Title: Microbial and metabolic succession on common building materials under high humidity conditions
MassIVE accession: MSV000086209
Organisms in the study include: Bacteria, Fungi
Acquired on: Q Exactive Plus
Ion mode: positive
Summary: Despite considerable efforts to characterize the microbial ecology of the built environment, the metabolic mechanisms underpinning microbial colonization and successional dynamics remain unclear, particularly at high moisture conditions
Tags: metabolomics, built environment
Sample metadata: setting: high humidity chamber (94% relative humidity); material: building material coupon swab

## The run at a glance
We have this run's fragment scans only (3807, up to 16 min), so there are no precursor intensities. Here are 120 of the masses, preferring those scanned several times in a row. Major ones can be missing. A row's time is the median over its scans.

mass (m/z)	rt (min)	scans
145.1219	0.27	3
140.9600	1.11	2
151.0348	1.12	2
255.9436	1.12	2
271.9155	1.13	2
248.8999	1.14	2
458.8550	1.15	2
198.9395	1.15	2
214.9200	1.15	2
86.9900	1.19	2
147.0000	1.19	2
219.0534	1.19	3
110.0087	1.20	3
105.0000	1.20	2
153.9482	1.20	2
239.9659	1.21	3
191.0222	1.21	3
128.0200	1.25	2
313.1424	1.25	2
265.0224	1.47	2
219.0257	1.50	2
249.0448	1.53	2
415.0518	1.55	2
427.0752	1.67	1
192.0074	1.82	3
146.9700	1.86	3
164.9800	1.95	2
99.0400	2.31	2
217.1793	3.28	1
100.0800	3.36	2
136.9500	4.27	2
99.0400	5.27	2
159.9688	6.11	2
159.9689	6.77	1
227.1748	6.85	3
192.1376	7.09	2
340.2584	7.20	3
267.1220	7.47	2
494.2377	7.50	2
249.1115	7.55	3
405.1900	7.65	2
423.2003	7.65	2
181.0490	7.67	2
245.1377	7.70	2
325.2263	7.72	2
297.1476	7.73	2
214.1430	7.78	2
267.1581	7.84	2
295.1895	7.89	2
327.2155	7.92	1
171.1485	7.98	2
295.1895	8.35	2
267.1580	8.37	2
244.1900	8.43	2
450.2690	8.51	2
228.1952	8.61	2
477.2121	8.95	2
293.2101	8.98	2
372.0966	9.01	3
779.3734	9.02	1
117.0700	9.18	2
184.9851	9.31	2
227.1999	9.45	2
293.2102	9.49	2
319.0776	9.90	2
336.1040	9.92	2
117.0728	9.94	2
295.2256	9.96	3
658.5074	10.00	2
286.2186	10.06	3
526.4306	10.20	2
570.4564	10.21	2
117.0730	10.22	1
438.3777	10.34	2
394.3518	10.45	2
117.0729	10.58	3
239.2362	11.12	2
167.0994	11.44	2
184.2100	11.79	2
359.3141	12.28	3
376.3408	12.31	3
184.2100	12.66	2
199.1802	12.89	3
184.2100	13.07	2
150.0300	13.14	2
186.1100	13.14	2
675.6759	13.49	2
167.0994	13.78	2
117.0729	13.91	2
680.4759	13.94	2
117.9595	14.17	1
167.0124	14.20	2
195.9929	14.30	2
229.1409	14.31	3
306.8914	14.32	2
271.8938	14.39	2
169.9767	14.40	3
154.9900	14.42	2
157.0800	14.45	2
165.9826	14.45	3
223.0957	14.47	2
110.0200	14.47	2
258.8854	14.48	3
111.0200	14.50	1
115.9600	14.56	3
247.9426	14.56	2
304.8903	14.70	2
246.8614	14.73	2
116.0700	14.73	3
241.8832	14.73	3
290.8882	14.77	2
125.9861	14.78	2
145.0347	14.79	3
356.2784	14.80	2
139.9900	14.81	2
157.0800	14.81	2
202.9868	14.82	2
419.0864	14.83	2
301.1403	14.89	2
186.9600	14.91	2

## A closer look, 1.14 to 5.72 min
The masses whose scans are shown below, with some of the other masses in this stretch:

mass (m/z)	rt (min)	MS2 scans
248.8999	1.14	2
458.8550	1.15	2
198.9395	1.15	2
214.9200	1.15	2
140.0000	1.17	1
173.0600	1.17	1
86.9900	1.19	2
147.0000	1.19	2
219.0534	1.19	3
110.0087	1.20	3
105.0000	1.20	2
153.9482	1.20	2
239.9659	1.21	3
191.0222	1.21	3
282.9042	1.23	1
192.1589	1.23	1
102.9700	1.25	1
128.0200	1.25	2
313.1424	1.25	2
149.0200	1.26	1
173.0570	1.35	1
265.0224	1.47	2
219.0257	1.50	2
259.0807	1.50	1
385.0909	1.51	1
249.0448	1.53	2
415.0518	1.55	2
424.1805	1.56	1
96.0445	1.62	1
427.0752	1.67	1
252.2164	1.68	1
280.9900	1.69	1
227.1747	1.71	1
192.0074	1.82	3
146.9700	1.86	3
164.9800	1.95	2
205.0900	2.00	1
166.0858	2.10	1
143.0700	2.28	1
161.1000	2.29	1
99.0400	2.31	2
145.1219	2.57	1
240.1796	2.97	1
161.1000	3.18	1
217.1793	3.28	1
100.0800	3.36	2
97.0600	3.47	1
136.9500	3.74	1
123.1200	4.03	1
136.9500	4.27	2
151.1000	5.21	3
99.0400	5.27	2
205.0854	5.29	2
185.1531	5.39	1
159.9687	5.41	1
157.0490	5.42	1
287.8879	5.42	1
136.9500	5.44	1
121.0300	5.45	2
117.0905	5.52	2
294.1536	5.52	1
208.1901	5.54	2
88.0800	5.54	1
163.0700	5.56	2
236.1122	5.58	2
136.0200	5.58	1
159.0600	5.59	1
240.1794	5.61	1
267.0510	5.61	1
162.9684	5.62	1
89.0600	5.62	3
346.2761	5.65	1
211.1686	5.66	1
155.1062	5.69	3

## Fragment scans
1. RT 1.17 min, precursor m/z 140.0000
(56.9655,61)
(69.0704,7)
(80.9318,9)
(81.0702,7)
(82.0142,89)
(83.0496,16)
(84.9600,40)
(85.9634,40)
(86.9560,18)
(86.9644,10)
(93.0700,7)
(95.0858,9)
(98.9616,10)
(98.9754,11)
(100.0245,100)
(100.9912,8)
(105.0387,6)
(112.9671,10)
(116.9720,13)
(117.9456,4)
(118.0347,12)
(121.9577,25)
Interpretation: Formula: undetermined. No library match.

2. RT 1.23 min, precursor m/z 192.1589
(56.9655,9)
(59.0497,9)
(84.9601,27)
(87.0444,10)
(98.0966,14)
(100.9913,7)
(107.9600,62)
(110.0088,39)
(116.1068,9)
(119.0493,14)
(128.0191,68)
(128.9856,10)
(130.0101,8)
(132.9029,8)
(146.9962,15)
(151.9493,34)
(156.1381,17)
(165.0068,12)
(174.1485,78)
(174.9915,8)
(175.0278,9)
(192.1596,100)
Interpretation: Composition C9H22NO3+; not identified further. Another ion of the same compound would help confirm this. Much of the strong signal is not assigned to this ion.

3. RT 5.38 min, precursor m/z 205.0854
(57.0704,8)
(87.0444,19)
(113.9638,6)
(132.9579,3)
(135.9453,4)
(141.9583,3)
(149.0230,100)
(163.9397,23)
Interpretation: Likely Monobutyl phthalate, CCCCOC(=O)c1ccccc1C(=O)O or a close isomer (C12H14O4, [M+H-H2O]+). A better scan would help confirm this. (p = 0.74).
Annotated peaks:
57.0704 C4H9+
87.0444 C4H7O2+
149.0230 C8H5O3+ (loss of C4H8)
Chance of each structure for C12H14O4 [M+H-H2O]+:
Monobutyl phthalate, CCCCOC(=O)c1ccccc1C(=O)O (0.41)
Diethyl phthalate, CCOC(=O)c1ccccc1C(=O)OCC (0.04)
not listed (0.55)

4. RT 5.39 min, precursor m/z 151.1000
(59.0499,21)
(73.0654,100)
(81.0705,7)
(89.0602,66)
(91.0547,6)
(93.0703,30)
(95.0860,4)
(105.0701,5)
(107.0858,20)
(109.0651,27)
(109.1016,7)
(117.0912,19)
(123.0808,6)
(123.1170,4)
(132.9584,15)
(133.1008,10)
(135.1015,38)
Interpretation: Low-mass fragments fit 109.1016 C8H13+, 107.0858 C8H11+, 105.0701 C8H9+, 93.0703 C7H9+, 91.0547 C7H7+, 81.0705 C6H9+. Formula: undetermined. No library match.

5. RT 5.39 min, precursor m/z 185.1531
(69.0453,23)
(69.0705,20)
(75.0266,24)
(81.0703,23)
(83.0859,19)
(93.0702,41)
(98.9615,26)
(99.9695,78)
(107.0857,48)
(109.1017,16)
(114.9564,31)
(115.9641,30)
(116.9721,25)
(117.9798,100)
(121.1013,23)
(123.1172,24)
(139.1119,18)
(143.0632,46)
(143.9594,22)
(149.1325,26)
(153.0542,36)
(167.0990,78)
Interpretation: C11H21O2+; most likely C11H20O2 as [M+H]+. No structure assigned. Much of the strong signal is not assigned to this ion.

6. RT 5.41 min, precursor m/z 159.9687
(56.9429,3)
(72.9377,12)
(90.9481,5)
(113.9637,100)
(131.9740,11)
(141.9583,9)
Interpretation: Reads as inorganic or metal-containing ion. (p = 0.80)

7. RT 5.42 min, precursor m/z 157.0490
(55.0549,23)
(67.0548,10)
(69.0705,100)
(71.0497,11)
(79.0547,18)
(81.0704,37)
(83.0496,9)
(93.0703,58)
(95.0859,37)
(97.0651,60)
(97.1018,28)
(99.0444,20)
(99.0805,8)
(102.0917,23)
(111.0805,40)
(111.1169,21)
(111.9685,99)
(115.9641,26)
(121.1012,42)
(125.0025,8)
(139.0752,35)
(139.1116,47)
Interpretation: Best ion formula, uncertain: C7H9O4+. Another ion of the same compound would help confirm this. Much of the strong signal is not assigned to this ion.

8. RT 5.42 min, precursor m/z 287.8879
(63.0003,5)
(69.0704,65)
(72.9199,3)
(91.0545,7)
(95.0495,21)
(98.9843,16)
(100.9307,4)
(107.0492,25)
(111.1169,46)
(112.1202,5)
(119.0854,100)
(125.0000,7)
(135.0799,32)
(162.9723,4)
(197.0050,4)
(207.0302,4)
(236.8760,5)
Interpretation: Low-mass fragments fit 69.0704 C5H9+. Formula: undetermined. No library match.

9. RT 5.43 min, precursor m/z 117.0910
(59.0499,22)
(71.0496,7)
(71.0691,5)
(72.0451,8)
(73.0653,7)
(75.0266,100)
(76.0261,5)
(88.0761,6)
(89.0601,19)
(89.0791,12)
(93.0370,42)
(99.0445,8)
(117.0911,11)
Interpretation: C6H13O2+; most likely C6H12O2 as [M+H]+. No structure assigned. Much of the strong signal is not assigned to this ion.

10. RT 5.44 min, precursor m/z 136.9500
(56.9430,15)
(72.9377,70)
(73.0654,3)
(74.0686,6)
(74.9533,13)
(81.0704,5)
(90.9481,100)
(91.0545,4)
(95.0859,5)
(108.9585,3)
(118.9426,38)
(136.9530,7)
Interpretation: Reads as inorganic or metal-containing ion. (p = 0.80)

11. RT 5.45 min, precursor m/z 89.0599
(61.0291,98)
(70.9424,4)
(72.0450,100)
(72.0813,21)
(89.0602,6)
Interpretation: Best ion formula, uncertain: C4H9O2+. A better scan would help confirm this. Much of the strong signal is not assigned to this ion.

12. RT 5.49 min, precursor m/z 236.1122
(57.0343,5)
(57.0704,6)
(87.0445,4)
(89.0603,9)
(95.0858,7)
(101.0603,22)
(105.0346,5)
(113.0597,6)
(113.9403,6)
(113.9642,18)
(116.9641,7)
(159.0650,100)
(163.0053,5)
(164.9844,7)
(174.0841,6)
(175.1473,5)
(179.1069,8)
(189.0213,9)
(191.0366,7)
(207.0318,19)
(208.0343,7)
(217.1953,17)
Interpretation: [M+NH4]+ of C9H14O6; best candidate, uncertain: triacetin, CC(=O)OCC(COC(C)=O)OC(C)=O. (p = 0.56).
Annotated peaks:
57.0343 C3H5O+
57.0704 C4H9+
87.0445 C4H7O2+
89.0603 C4H9O2+
95.0858 C7H11+
101.0603 C5H9O2+
105.0346 C7H5O+
113.0597 C6H9O2+
159.0650 C7H11O4+ (loss of C2H7NO2)
Chance of each structure for C9H14O6 [M+NH4]+:
triacetin, CC(=O)OCC(COC(C)=O)OC(C)=O (0.56)
1,1-diacetyloxypropan-2-yl acetate, CC(=O)OC(C)C(OC(C)=O)OC(C)=O (0.08)
not listed (0.36)

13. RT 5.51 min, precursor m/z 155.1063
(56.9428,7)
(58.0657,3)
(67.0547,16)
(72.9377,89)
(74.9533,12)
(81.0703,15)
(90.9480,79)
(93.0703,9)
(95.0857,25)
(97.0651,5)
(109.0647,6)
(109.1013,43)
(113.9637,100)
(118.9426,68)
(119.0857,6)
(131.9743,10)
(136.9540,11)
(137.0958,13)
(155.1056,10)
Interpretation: C9H15O2+; most likely C9H14O2 as [M+H]+. No structure assigned. Much of the strong signal is not assigned to this ion.

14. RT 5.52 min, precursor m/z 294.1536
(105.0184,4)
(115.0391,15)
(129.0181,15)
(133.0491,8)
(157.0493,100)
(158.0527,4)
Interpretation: [M+NH4]+ of C12H20O7, probably Triethyl citrate, CCOC(=O)CC(O)(CC(=O)OCC)C(=O)OCC. (p = 0.88).
Annotated peaks:
105.0184 C3H5O4+
115.0391 C5H7O3+
129.0181 C5H5O4+
133.0491 C5H9O4+
157.0493 C7H9O4+
Chance of each structure for C12H20O7 [M+NH4]+:
Triethyl citrate, CCOC(=O)CC(O)(CC(=O)OCC)C(=O)OCC (0.88)
not listed (0.12)

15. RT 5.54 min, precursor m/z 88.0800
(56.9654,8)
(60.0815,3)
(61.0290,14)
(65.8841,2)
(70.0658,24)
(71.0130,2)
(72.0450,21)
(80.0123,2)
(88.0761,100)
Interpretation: Formula: undetermined. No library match.

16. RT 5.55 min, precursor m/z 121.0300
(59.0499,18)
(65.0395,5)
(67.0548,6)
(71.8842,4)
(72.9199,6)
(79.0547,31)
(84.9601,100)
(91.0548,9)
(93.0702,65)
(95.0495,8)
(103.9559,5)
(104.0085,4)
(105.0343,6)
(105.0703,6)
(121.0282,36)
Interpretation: Best ion formula, uncertain: C7H5O2+. Much of the strong signal is not assigned to this ion.

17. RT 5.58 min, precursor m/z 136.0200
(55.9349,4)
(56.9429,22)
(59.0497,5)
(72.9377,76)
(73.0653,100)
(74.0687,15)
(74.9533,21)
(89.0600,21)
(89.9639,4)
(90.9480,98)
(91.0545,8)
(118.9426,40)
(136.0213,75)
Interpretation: Formula: undetermined. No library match.

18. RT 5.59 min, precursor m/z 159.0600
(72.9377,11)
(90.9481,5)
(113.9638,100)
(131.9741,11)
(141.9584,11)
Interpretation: Reads as inorganic or metal-containing ion. (p = 0.80)

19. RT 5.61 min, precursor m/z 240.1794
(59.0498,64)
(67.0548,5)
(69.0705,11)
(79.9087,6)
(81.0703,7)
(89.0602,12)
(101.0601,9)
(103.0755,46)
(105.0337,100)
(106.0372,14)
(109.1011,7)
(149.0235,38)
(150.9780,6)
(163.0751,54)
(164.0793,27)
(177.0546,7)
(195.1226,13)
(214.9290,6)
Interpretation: Composition C10H26NO5+; not identified further.

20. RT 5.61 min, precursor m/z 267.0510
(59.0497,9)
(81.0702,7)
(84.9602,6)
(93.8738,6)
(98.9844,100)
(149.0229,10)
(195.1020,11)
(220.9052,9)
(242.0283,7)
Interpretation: Low-mass fragments fit 81.0702 C6H9+, 59.0497 C3H7O+. Formula: undetermined. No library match.

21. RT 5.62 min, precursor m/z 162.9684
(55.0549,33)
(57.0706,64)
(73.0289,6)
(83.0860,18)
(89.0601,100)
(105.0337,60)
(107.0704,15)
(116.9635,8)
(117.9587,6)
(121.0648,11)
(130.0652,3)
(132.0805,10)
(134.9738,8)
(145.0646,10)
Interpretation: Formula: undetermined. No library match.

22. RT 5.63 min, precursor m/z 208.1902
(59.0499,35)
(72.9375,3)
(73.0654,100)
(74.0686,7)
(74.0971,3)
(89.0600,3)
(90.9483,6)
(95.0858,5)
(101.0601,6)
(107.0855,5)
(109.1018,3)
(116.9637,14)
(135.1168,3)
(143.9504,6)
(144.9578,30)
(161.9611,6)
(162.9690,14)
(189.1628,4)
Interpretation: C10H26NO3+; most likely C10H22O3 as [M+NH4]+. No structure assigned. A better scan would help confirm this. (p = 0.77).
Annotated peaks:
59.0499 C3H7O+
73.0654 C4H9O+
95.0858 C7H11+
101.0601 C5H9O2+
107.0855 C8H11+

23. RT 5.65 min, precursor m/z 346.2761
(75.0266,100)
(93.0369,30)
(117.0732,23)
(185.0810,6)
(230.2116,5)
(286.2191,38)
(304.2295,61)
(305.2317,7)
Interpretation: Neutral losses: C3H6 to 304.2295. Formula candidates: C19H40NO2S+ 0.24. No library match.

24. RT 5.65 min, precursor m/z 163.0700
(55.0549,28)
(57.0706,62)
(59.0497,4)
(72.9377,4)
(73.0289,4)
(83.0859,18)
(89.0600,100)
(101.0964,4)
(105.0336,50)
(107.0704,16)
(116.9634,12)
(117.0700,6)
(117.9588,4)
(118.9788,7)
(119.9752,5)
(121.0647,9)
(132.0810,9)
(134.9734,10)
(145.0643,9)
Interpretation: Low-mass fragments fit 107.0704 C4H11O3+, 89.0600 C4H9O2+. Commonly read as 89.0600 (polyethylene glycol unit), though other structures fit. Formula: undetermined. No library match.

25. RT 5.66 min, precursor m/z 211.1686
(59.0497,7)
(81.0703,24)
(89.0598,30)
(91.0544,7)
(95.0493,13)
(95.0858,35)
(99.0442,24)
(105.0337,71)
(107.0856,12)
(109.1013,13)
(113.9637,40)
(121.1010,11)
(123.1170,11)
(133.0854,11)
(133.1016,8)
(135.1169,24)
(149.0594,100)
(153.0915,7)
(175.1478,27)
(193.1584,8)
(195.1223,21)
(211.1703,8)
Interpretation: C13H23O2+; most likely C13H22O2 as [M+H]+. No structure assigned.

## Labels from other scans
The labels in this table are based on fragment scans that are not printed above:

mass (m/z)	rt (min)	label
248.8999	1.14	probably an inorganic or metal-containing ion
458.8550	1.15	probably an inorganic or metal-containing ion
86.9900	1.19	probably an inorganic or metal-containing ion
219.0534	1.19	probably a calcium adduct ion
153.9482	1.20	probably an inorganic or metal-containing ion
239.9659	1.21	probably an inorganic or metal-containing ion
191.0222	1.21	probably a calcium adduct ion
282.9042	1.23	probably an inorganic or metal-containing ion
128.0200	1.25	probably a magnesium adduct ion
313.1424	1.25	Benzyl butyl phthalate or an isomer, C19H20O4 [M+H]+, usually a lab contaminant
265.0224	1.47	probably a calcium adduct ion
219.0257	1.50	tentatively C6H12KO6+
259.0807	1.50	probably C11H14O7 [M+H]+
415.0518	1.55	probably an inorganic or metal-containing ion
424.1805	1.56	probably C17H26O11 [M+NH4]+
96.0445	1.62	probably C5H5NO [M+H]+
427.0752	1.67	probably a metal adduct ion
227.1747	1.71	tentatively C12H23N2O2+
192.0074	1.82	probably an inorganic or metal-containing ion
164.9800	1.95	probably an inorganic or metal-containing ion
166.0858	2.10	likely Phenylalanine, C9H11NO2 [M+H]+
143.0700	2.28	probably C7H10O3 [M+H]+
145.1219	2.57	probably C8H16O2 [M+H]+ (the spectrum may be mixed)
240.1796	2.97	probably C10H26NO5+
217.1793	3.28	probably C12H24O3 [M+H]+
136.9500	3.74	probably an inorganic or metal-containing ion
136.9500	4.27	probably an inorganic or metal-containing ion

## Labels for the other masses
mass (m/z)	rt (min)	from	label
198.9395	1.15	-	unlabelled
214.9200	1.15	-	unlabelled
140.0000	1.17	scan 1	unlabelled
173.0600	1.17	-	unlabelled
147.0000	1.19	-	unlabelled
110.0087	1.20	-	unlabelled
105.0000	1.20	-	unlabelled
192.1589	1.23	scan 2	probably C9H22NO3+ (the spectrum may be mixed)
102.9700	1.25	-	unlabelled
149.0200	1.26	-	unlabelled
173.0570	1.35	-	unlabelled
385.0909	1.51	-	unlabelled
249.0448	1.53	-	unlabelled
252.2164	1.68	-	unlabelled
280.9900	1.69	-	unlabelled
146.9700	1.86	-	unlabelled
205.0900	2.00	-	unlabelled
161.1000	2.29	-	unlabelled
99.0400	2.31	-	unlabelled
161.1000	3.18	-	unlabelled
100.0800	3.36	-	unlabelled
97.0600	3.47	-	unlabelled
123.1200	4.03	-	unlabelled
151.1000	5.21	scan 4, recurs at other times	unlabelled (perhaps background, or a peak's tail)
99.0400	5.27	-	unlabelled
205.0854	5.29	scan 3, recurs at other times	likely Monobutyl phthalate or an isomer, C12H14O4 [M+H-H2O]+, usually a lab contaminant (perhaps background, or a peak's tail)
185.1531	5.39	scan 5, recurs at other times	probably C11H20O2 [M+H]+ (the spectrum may be mixed) (perhaps background, or a peak's tail)
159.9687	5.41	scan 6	probably an inorganic or metal-containing ion
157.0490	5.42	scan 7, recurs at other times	tentatively C7H9O4+ (the spectrum may be mixed) (perhaps background, or a peak's tail)
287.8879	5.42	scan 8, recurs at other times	unlabelled (perhaps background, or a peak's tail)
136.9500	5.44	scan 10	probably an inorganic or metal-containing ion
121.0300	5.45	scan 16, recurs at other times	tentatively C7H5O2+ (the spectrum may be mixed) (perhaps background, or a peak's tail)
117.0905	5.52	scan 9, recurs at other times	probably C6H12O2 [M+H]+ (the spectrum may be mixed) (perhaps background, or a peak's tail)
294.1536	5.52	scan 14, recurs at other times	likely Triethyl citrate, C12H20O7 [M+NH4]+, usually a lab contaminant (perhaps background, or a peak's tail)
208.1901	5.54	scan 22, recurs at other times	probably C10H22O3 [M+NH4]+ (perhaps background, or a peak's tail)
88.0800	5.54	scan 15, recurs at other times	unlabelled (perhaps background, or a peak's tail)
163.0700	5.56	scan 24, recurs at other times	unlabelled (perhaps background, or a peak's tail)
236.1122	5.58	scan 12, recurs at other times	tentatively triacetin, C9H14O6 [M+NH4]+ (perhaps background, or a peak's tail)
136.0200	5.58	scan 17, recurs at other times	unlabelled (perhaps background, or a peak's tail)
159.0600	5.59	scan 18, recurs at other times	probably an inorganic or metal-containing ion (perhaps background, or a peak's tail)
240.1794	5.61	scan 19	probably C10H26NO5+
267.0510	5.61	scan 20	unlabelled
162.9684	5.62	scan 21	unlabelled
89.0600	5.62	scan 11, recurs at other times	tentatively C4H9O2+ (the spectrum may be mixed) (perhaps background, or a peak's tail)
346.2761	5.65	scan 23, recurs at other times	unlabelled (perhaps background, or a peak's tail)
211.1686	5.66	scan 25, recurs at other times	probably C13H22O2 [M+H]+ (perhaps background, or a peak's tail)
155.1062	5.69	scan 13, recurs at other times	probably C9H14O2 [M+H]+ (the spectrum may be mixed) (perhaps background, or a peak's tail)